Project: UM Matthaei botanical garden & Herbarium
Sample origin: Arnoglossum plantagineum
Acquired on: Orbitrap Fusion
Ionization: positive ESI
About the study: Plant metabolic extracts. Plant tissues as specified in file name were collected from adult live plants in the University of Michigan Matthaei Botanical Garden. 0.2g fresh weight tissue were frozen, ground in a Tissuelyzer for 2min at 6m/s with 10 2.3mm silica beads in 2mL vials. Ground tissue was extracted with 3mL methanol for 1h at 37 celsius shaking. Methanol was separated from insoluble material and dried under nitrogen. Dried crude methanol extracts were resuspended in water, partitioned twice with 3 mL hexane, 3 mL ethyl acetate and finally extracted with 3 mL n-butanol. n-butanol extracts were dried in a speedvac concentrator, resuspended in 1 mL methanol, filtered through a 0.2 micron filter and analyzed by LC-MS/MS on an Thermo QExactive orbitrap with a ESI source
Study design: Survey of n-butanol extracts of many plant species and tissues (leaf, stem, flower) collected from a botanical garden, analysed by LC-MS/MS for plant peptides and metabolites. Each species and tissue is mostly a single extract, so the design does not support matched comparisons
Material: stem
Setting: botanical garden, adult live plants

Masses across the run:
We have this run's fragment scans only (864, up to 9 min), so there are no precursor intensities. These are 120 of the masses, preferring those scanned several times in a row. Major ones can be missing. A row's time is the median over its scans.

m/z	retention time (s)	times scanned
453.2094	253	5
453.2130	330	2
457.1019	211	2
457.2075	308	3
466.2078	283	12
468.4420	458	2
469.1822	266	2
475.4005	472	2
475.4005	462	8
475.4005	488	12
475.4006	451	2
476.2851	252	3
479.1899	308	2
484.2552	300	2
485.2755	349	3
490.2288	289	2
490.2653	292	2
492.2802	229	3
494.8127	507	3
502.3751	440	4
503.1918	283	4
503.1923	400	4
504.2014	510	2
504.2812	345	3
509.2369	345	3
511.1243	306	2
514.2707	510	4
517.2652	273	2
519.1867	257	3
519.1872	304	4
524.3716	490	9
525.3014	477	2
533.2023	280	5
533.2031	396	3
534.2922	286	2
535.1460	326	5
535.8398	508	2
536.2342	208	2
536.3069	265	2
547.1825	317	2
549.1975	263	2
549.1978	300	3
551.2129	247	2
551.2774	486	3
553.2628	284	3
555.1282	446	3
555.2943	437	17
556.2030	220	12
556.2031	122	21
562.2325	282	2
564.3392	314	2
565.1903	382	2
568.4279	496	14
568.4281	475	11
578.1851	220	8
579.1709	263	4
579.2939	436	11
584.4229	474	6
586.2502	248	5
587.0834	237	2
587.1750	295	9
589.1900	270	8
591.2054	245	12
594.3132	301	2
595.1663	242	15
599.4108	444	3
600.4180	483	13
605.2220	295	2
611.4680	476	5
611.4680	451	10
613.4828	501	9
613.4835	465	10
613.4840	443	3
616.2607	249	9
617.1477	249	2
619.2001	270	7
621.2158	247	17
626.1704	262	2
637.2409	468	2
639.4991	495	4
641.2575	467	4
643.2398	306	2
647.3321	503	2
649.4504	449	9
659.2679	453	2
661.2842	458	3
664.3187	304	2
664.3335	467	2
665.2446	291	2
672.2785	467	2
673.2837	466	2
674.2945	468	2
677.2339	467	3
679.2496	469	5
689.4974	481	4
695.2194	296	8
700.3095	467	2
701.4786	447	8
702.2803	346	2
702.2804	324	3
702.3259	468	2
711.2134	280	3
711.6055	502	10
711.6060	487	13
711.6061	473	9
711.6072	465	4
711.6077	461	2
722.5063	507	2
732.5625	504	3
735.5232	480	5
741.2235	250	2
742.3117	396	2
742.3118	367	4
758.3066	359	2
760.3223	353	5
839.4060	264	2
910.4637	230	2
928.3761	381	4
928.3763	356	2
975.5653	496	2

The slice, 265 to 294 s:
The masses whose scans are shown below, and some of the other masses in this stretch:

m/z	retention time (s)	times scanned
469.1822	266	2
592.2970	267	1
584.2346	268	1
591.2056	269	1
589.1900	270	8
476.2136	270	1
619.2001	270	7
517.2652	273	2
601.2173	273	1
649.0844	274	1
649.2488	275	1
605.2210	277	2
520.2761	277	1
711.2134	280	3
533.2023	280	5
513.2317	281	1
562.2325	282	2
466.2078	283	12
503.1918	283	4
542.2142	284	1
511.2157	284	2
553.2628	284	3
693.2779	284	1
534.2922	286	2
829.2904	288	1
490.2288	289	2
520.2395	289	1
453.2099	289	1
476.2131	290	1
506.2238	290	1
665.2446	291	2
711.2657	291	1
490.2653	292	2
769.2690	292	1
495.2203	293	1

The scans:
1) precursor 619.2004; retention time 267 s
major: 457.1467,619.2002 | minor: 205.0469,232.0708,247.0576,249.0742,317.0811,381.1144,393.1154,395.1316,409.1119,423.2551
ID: C28H36NaO14+; most likely C28H36O14 as [M+Na]+. No structure assigned. Estimated probability 0.96. Class: Lignan glycosides.
Annotated peaks: 619.2002 = precursor; 457.1467 = C22H26NaO9+; 395.1316 = C17H24NaO9+; 393.1154 = C17H22NaO9+; 381.1144 = C16H22NaO9+; 317.0811 = C20H13O4+; 249.0742 = C11H14NaO5+; 247.0576 = C11H12NaO5+; 232.0708 = C11H13NaO4+•; 205.0469 = C9H10NaO4+
Ranked candidates for C28H36O14 [M+Na]+: COc1cc(C=CC=O)cc(OC)c1OC(CO)C(O)c1cc(OC)c(OC2OC(CO)C(O)C(O)C2O)c(OC)c1 (in silico) (0.11); something else (0.89)

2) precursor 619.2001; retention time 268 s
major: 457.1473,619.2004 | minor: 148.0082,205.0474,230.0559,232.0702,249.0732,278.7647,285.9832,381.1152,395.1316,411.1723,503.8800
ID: C28H36NaO14+; most likely C28H36O14 as [M+Na]+. No structure assigned. Estimated probability 0.99. Class: Lignan glycosides.
Annotated peaks: 619.2004 = precursor; 457.1473 = C22H26NaO9+; 395.1316 = C17H24NaO9+; 381.1152 = C16H22NaO9+; 249.0732 = C11H14NaO5+; 230.0559 = C11H11NaO4+•; 205.0474 = C9H10NaO4+
Ranked candidates for C28H36O14 [M+Na]+: COc1cc(C=CC=O)cc(OC)c1OC(CO)C(O)c1cc(OC)c(OC2OC(CO)C(O)C(O)C2O)c(OC)c1 (in silico) (0.11); something else (0.89)

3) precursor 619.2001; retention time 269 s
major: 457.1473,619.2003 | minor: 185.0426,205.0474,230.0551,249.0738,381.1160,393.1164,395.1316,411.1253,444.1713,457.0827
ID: C28H36NaO14+; most likely C28H36O14 as [M+Na]+. No structure assigned. Estimated probability 1.00. Class: Lignan glycosides.
Annotated peaks: 619.2003 = precursor; 457.1473 = C22H26NaO9+; 411.1253 = C17H24NaO10+; 395.1316 = C17H24NaO9+; 381.1160 = C16H22NaO9+; 249.0738 = C11H14NaO5+; 230.0551 = C11H11NaO4+•; 205.0474 = C9H10NaO4+
Ranked candidates for C28H36O14 [M+Na]+: COc1cc(C=CC=O)cc(OC)c1OC(CO)C(O)c1cc(OC)c(OC2OC(CO)C(O)C(O)C2O)c(OC)c1 (in silico) (0.11); something else (0.89)

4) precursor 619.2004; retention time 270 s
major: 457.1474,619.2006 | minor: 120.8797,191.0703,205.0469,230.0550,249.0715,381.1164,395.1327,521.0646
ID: C28H36NaO14+; most likely C28H36O14 as [M+Na]+. No structure assigned. Estimated probability 0.99. Class: Lignan glycosides.
Annotated peaks: 619.2006 = precursor; 457.1474 = C22H26NaO9+; 230.0550 = C11H11NaO4+•; 205.0469 = C9H10NaO4+; 191.0703 = C11H11O3+
Ranked candidates for C28H36O14 [M+Na]+: COc1cc(C=CC=O)cc(OC)c1OC(CO)C(O)c1cc(OC)c(OC2OC(CO)C(O)C(O)C2O)c(OC)c1 (in silico) (0.11); something else (0.89)

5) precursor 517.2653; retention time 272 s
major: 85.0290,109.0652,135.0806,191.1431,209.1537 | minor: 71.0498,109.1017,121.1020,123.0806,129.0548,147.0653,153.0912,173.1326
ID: Composition C25H41O11+; not identified further. Estimated probability 0.98.
Annotated peaks: 209.1537 = C13H21O2+; 191.1431 = C13H19O+; 173.1326 = C13H17+; 153.0912 = C9H13O2+; 147.0653 = C6H11O4+; 135.0806 = C9H11O+; 129.0548 = C6H9O3+; 123.0806 = C8H11O+; 109.1017 = C8H13+; 109.0652 = C7H9O+; 85.0290 = C4H5O2+; 71.0498 = C4H7O+

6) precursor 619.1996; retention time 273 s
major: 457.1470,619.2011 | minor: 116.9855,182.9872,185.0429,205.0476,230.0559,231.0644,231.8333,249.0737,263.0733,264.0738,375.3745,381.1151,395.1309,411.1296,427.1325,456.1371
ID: C28H36NaO14+; most likely C28H36O14 as [M+Na]+. No structure assigned. Estimated probability 0.97. Class: Lignan glycosides.
Annotated peaks: 619.2011 = precursor; 457.1470 = C22H26NaO9+; 411.1296 = C19H23O10+; 395.1309 = C17H24NaO9+; 381.1151 = C16H22NaO9+; 263.0733 = C8H16NaO8+; 249.0737 = C11H14NaO5+; 231.0644 = C13H11O4+; 230.0559 = C11H11NaO4+•; 205.0476 = C9H10NaO4+; 185.0429 = C6H10NaO5+
Ranked candidates for C28H36O14 [M+Na]+: COc1cc(C=CC=O)cc(OC)c1OC(CO)C(O)c1cc(OC)c(OC2OC(CO)C(O)C(O)C2O)c(OC)c1 (in silico) (0.11); something else (0.89)

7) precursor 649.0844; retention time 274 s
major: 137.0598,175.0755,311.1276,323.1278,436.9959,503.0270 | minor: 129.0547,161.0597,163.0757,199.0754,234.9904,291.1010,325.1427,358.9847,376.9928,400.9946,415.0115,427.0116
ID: Mass differences fit C6H10O4 to 503.0270. Fragments with one fitting formula: 129.0547 C6H9O3+.

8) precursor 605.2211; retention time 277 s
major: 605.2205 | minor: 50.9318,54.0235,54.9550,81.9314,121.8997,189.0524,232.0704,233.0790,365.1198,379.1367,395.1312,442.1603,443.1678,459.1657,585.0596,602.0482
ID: C28H38NaO13+; most likely C28H38O13 as [M+Na]+. No structure assigned. Estimated probability 0.98.
Annotated peaks: 605.2205 = precursor; 459.1657 = C24H27O9+; 443.1678 = C22H28NaO8+; 442.1603 = C22H27NaO8+•; 395.1312 = C17H24NaO9+; 379.1367 = C17H24NaO8+; 365.1198 = C16H22NaO8+; 233.0790 = C11H14NaO4+; 232.0704 = C11H13NaO4+•; 189.0524 = C9H10NaO3+
Ranked candidates for C28H38O13 [M+Na]+: COc1cc(C=CCO)cc(OC)c1OC(CO)Cc1cc(OC)c(OC2OC(CO)C(O)C(O)C2O)c(OC)c1 (in silico) (0.16); COc1cc(C=CCO)cc(OC)c1OC(C)C(O)c1cc(OC)c(OC2OC(CO)C(O)C(O)C2O)c(OC)c1 (0.07); something else (0.77)

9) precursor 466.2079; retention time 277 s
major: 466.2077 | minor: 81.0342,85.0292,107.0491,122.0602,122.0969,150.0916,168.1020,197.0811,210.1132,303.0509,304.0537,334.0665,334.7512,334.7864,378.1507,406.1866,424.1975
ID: C23H32NO9+; most likely C23H31NO9 as [M+H]+. No structure assigned. Estimated probability 0.94. Class: Carboxylic acids and derivatives.
Annotated peaks: 466.2077 = precursor; 424.1975 = C21H30NO8+; 406.1866 = C21H28NO7+; 210.1132 = C11H16NO3+; 197.0811 = C10H13O4+; 168.1020 = C9H14NO2+; 150.0916 = C9H12NO+; 122.0969 = C8H12N+; 122.0602 = C7H8NO+; 107.0491 = C7H7O+; 85.0292 = C4H5O2+; 81.0342 = C5H5O+
Ranked candidates: CC=C1C(=O)OC2CCN(C)CC=C(COC(=O)C(C)(OC(C)=O)C(C)C1OC(C)=O)C2=O as [M+H]+ (0.16); CC(=O)OC(C)C1(O)CC(C)C(C)(OC(C)=O)C(=O)OCC2=CCN(C)CCC(OC1=O)C2=O as [M+H-H2O]+ (0.03); something else (0.81)

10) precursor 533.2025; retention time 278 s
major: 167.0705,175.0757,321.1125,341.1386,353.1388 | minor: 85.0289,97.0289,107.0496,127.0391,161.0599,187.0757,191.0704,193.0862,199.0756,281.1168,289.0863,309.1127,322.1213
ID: [M+H-H2O]+ of C27H34O12; a weak lead is COc1cc(C2Oc3c(OC)cc(C=CCO)cc3C2COC2OC(CO)C(O)C(O)C2O)cc(OC)c1O or something close to it. Estimated probability 0.52. Class: 2-arylbenzofuran flavonoids.
Annotated peaks: 353.1388 = C21H21O5+; 341.1386 = C20H21O5+; 321.1125 = C20H17O4+; 309.1127 = C19H17O4+; 289.0863 = C19H13O3+; 281.1168 = C18H17O3+; 199.0756 = C13H11O2+; 193.0862 = C11H13O3+; 191.0704 = C11H11O3+; 187.0757 = C12H11O2+; 175.0757 = C11H11O2+; 167.0705 = C9H11O3+; 161.0599 = C10H9O2+; 127.0391 = C6H7O3+; 107.0496 = C7H7O+; 97.0289 = C5H5O2+; 85.0289 = C4H5O2+

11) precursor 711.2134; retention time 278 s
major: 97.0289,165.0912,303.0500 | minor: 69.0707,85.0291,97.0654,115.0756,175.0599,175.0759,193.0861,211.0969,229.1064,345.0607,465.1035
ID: C32H39O18+; most likely C32H38O18 as [M+H]+. No structure assigned. Estimated probability 0.85.
Annotated peaks: 465.1035 = C21H21O12+; 345.0607 = C17H13O8+; 303.0500 = C15H11O7+; 229.1064 = C11H17O5+; 211.0969 = C11H15O4+; 193.0861 = C11H13O3+; 175.0759 = C11H11O2+; 175.0599 = C7H11O5+; 165.0912 = C10H13O2+; 97.0289 = C5H5O2+; 69.0707 = C5H9+

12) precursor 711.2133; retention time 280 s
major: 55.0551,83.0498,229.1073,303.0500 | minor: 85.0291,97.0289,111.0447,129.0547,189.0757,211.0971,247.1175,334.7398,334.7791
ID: Composition C32H39O18+; not identified further. Estimated probability 0.95. Class: Flavonoids.
Annotated peaks: 303.0500 = C15H11O7+; 229.1073 = C11H17O5+; 211.0971 = C11H15O4+; 189.0757 = C8H13O5+; 129.0547 = C6H9O3+; 111.0447 = C6H7O2+; 97.0289 = C5H5O2+; 85.0291 = C4H5O2+; 83.0498 = C5H7O+; 55.0551 = C4H7+

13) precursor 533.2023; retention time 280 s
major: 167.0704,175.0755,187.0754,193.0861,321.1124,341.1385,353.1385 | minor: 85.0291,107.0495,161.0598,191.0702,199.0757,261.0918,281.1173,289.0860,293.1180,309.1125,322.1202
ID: [M+H-H2O]+ of C27H34O12; a weak lead is COc1cc(C2Oc3c(OC)cc(C=CCO)cc3C2COC2OC(CO)C(O)C(O)C2O)cc(OC)c1O or something close to it. Estimated probability 0.52.
Annotated peaks: 353.1385 = C21H21O5+; 341.1385 = C20H21O5+; 321.1124 = C20H17O4+; 309.1125 = C19H17O4+; 293.1180 = C19H17O3+; 289.0860 = C19H13O3+; 281.1173 = C18H17O3+; 261.0918 = C18H13O2+; 199.0757 = C13H11O2+; 193.0861 = C11H13O3+; 191.0702 = C11H11O3+; 187.0754 = C12H11O2+; 175.0755 = C11H11O2+; 167.0704 = C9H11O3+; 161.0598 = C10H9O2+; 107.0495 = C7H7O+; 85.0291 = C4H5O2+

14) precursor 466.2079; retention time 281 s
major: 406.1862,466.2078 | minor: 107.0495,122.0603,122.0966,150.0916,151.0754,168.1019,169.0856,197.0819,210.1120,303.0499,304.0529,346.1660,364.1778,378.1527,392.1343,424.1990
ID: C23H32NO9+; most likely C23H31NO9 as [M+H]+. No structure assigned. Estimated probability 0.95.
Annotated peaks: 466.2078 = precursor; 424.1990 = C21H30NO8+; 406.1862 = C21H28NO7+; 392.1343 = C19H22NO8+; 346.1660 = C19H24NO5+; 210.1120 = C11H16NO3+; 197.0819 = C10H13O4+; 169.0856 = C9H13O3+; 168.1019 = C9H14NO2+; 151.0754 = C9H11O2+; 150.0916 = C9H12NO+; 122.0966 = C8H12N+; 122.0603 = C7H8NO+; 107.0495 = C7H7O+
Ranked candidates: CC=C1C(=O)OC2CCN(C)CC=C(COC(=O)C(C)(OC(C)=O)C(C)C1OC(C)=O)C2=O as [M+H]+ (0.16); CC(=O)OC(C)C1(O)CC(C)C(C)(OC(C)=O)C(=O)OCC2=CCN(C)CCC(OC1=O)C2=O as [M+H-H2O]+ (0.03); something else (0.81)

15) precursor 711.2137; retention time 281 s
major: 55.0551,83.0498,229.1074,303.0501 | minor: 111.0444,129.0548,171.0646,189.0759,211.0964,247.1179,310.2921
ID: Composition C32H39O18+; not identified further. Estimated probability 0.95. Class: Flavonoids.
Annotated peaks: 303.0501 = C15H11O7+; 247.1179 = C11H19O6+; 229.1074 = C11H17O5+; 211.0964 = C11H15O4+; 189.0759 = C8H13O5+; 129.0548 = C6H9O3+; 111.0444 = C6H7O2+; 83.0498 = C5H7O+; 55.0551 = C4H7+

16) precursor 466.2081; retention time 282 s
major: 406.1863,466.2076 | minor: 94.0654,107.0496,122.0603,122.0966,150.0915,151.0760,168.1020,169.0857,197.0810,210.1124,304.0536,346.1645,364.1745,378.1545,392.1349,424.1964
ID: C23H32NO9+; most likely C23H31NO9 as [M+H]+. No structure assigned. Estimated probability 0.95. Class: Carboxylic acids and derivatives.
Annotated peaks: 466.2076 = precursor; 424.1964 = C21H30NO8+; 406.1863 = C21H28NO7+; 392.1349 = C19H22NO8+; 378.1545 = C19H24NO7+; 364.1745 = C19H26NO6+; 210.1124 = C11H16NO3+; 197.0810 = C10H13O4+; 169.0857 = C9H13O3+; 168.1020 = C9H14NO2+; 150.0915 = C9H12NO+; 122.0966 = C8H12N+; 122.0603 = C7H8NO+; 107.0496 = C7H7O+; 94.0654 = C6H8N+
Ranked candidates: CC=C1C(=O)OC2CCN(C)CC=C(COC(=O)C(C)(OC(C)=O)C(C)C1OC(C)=O)C2=O as [M+H]+ (0.16); CC(=O)OC(C)C1(O)CC(C)C(C)(OC(C)=O)C(=O)OCC2=CCN(C)CCC(OC1=O)C2=O as [M+H-H2O]+ (0.03); something else (0.81)

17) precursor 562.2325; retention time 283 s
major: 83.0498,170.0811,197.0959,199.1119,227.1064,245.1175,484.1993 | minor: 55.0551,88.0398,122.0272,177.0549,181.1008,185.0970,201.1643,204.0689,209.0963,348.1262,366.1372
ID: Fragments with one fitting formula: 88.0398 C3H6NO2+, 83.0498 C5H7O+, 55.0551 C4H7+.

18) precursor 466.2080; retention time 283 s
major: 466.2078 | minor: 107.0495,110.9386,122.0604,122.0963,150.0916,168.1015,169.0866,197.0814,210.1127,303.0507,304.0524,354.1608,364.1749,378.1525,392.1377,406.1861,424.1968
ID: C23H32NO9+; most likely C23H31NO9 as [M+H]+. No structure assigned. Estimated probability 0.95.
Annotated peaks: 466.2078 = precursor; 424.1968 = C21H30NO8+; 406.1861 = C21H28NO7+; 364.1749 = C19H26NO6+; 210.1127 = C11H16NO3+; 197.0814 = C10H13O4+; 169.0866 = C9H13O3+; 168.1015 = C9H14NO2+; 150.0916 = C9H12NO+; 122.0963 = C8H12N+; 122.0604 = C7H8NO+; 107.0495 = C7H7O+
Ranked candidates: CC=C1C(=O)OC2CCN(C)CC=C(COC(=O)C(C)(OC(C)=O)C(C)C1OC(C)=O)C2=O as [M+H]+ (0.16); CC(=O)OC(C)C1(O)CC(C)C(C)(OC(C)=O)C(=O)OCC2=CCN(C)CCC(OC1=O)C2=O as [M+H-H2O]+ (0.03); something else (0.81)

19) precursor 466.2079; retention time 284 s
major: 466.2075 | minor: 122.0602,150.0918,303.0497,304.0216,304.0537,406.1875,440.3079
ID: C23H32NO9+; most likely C23H31NO9 as [M+H]+. No structure assigned. Estimated probability 0.91. Class: Carboxylic acids and derivatives.
Annotated peaks: 466.2075 = precursor; 406.1875 = C21H28NO7+; 150.0918 = C9H12NO+; 122.0602 = C7H8NO+
Ranked candidates: CC=C1C(=O)OC2CCN(C)CC=C(COC(=O)C(C)(OC(C)=O)C(C)C1OC(C)=O)C2=O as [M+H]+ (0.15); CC(=O)OC(C)C1(O)CC(C)C(C)(OC(C)=O)C(=O)OCC2=CCN(C)CCC(OC1=O)C2=O as [M+H-H2O]+ (0.03); something else (0.82)

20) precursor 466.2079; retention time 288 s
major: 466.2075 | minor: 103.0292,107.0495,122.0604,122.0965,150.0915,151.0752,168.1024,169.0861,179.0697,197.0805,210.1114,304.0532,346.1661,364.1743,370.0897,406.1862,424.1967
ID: C23H32NO9+; most likely C23H31NO9 as [M+H]+. No structure assigned. Estimated probability 0.95. Class: Carboxylic acids and derivatives.
Annotated peaks: 466.2075 = precursor; 424.1967 = C21H30NO8+; 406.1862 = C21H28NO7+; 364.1743 = C19H26NO6+; 346.1661 = C19H24NO5+; 197.0805 = C10H13O4+; 169.0861 = C9H13O3+; 168.1024 = C9H14NO2+; 151.0752 = C9H11O2+; 150.0915 = C9H12NO+; 122.0965 = C8H12N+; 122.0604 = C7H8NO+; 107.0495 = C7H7O+
Ranked candidates: CC=C1C(=O)OC2CCN(C)CC=C(COC(=O)C(C)(OC(C)=O)C(C)C1OC(C)=O)C2=O as [M+H]+ (0.16); CC(=O)OC(C)C1(O)CC(C)C(C)(OC(C)=O)C(=O)OCC2=CCN(C)CCC(OC1=O)C2=O as [M+H-H2O]+ (0.03); something else (0.81)

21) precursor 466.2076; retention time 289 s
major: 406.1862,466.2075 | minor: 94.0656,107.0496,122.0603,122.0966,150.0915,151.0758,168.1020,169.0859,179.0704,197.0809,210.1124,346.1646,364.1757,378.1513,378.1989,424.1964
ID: C23H32NO9+; most likely C23H31NO9 as [M+H]+. No structure assigned. Estimated probability 0.95.
Annotated peaks: 466.2075 = precursor; 424.1964 = C21H30NO8+; 406.1862 = C21H28NO7+; 364.1757 = C19H26NO6+; 346.1646 = C19H24NO5+; 210.1124 = C11H16NO3+; 197.0809 = C10H13O4+; 169.0859 = C9H13O3+; 168.1020 = C9H14NO2+; 151.0758 = C9H11O2+; 150.0915 = C9H12NO+; 122.0966 = C8H12N+; 122.0603 = C7H8NO+; 107.0496 = C7H7O+
Ranked candidates: CC=C1C(=O)OC2CCN(C)CC=C(COC(=O)C(C)(OC(C)=O)C(C)C1OC(C)=O)C2=O as [M+H]+ (0.16); CC(=O)OC(C)C1(O)CC(C)C(C)(OC(C)=O)C(=O)OCC2=CCN(C)CCC(OC1=O)C2=O as [M+H-H2O]+ (0.03); something else (0.81)

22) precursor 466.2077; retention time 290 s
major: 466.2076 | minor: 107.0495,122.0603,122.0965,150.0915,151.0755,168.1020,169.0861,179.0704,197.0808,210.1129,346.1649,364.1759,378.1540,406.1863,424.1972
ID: C23H32NO9+; most likely C23H31NO9 as [M+H]+. No structure assigned. Estimated probability 0.95.
Annotated peaks: 466.2076 = precursor; 424.1972 = C21H30NO8+; 406.1863 = C21H28NO7+; 378.1540 = C19H24NO7+; 364.1759 = C19H26NO6+; 346.1649 = C19H24NO5+; 210.1129 = C11H16NO3+; 197.0808 = C10H13O4+; 169.0861 = C9H13O3+; 168.1020 = C9H14NO2+; 151.0755 = C9H11O2+; 150.0915 = C9H12NO+; 122.0965 = C8H12N+; 122.0603 = C7H8NO+; 107.0495 = C7H7O+
Ranked candidates: CC=C1C(=O)OC2CCN(C)CC=C(COC(=O)C(C)(OC(C)=O)C(C)C1OC(C)=O)C2=O as [M+H]+ (0.16); CC(=O)OC(C)C1(O)CC(C)C(C)(OC(C)=O)C(=O)OCC2=CCN(C)CCC(OC1=O)C2=O as [M+H-H2O]+ (0.03); something else (0.81)

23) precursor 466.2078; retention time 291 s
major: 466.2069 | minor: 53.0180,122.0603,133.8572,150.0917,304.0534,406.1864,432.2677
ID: C23H32NO9+; most likely C23H31NO9 as [M+H]+. No structure assigned. Estimated probability 0.90. Class: Carboxylic acids and derivatives.
Annotated peaks: 466.2069 = precursor; 406.1864 = C21H28NO7+; 150.0917 = C9H12NO+; 122.0603 = C7H8NO+
Ranked candidates: CC=C1C(=O)OC2CCN(C)CC=C(COC(=O)C(C)(OC(C)=O)C(C)C1OC(C)=O)C2=O as [M+H]+ (0.15); CC(=O)OC(C)C1(O)CC(C)C(C)(OC(C)=O)C(=O)OCC2=CCN(C)CCC(OC1=O)C2=O as [M+H-H2O]+ (0.03); something else (0.82)

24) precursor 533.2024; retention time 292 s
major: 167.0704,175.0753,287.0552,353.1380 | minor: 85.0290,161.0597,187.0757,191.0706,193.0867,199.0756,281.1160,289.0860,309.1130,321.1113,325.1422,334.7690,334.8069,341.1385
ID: [M+H-H2O]+ of C27H34O12; a weak lead is COc1cc(C2Oc3c(OC)cc(C=CCO)cc3C2COC2OC(CO)C(O)C(O)C2O)cc(OC)c1O or something close to it. Estimated probability 0.51. Class: 2-arylbenzofuran flavonoids.
Annotated peaks: 353.1380 = C21H21O5+; 341.1385 = C20H21O5+; 325.1422 = C20H21O4+; 321.1113 = C20H17O4+; 309.1130 = C19H17O4+; 289.0860 = C19H13O3+; 287.0552 = C15H11O6+; 281.1160 = C18H17O3+; 199.0756 = C13H11O2+; 193.0867 = C11H13O3+; 191.0706 = C11H11O3+; 187.0757 = C12H11O2+; 175.0753 = C11H11O2+; 167.0704 = C9H11O3+; 161.0597 = C10H9O2+; 85.0290 = C4H5O2+

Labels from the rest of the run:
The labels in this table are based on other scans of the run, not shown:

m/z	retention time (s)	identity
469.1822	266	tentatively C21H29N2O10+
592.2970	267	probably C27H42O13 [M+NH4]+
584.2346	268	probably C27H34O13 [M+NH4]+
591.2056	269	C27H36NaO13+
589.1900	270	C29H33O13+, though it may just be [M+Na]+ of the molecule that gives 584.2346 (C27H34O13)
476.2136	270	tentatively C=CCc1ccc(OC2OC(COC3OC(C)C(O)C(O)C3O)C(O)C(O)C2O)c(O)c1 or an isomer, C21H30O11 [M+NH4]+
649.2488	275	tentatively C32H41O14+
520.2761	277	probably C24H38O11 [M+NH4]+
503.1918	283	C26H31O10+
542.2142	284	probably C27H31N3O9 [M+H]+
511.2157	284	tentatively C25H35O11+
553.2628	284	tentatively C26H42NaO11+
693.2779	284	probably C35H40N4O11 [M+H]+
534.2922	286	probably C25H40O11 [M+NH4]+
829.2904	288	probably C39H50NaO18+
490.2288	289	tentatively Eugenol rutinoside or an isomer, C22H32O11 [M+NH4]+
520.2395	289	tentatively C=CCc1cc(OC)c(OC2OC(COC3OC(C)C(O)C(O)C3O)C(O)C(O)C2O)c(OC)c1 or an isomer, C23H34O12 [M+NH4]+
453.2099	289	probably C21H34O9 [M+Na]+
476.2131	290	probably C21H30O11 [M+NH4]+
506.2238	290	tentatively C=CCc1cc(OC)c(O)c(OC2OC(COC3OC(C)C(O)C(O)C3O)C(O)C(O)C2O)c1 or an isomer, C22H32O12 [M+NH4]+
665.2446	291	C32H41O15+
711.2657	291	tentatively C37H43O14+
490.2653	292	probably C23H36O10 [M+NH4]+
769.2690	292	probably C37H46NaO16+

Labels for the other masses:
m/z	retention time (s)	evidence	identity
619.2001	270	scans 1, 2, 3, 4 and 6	probably C28H36O14 [M+Na]+
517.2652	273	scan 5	C25H41O11+
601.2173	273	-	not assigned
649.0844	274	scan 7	not assigned
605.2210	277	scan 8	probably C28H38O13 [M+Na]+
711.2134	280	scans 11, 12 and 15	probably C32H38O18 [M+H]+
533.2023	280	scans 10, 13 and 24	tentatively COc1cc(C2Oc3c(OC)cc(C=CCO)cc3C2COC2OC(CO)C(O)C(O)C2O)cc(OC)c1O or an isomer, C27H34O12 [M+H-H2O]+
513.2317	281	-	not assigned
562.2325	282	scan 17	not assigned
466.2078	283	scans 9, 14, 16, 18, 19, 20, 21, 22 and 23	probably C23H31NO9 [M+H]+
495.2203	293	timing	probably [M+Na]+ of the molecule that gives 490.2653 (C23H36O10)

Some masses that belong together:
- At 292 s, 2 masses probably come from one molecule, C23H36O10: 490.2653 [M+NH4]+ and 495.2203 [M+Na]+.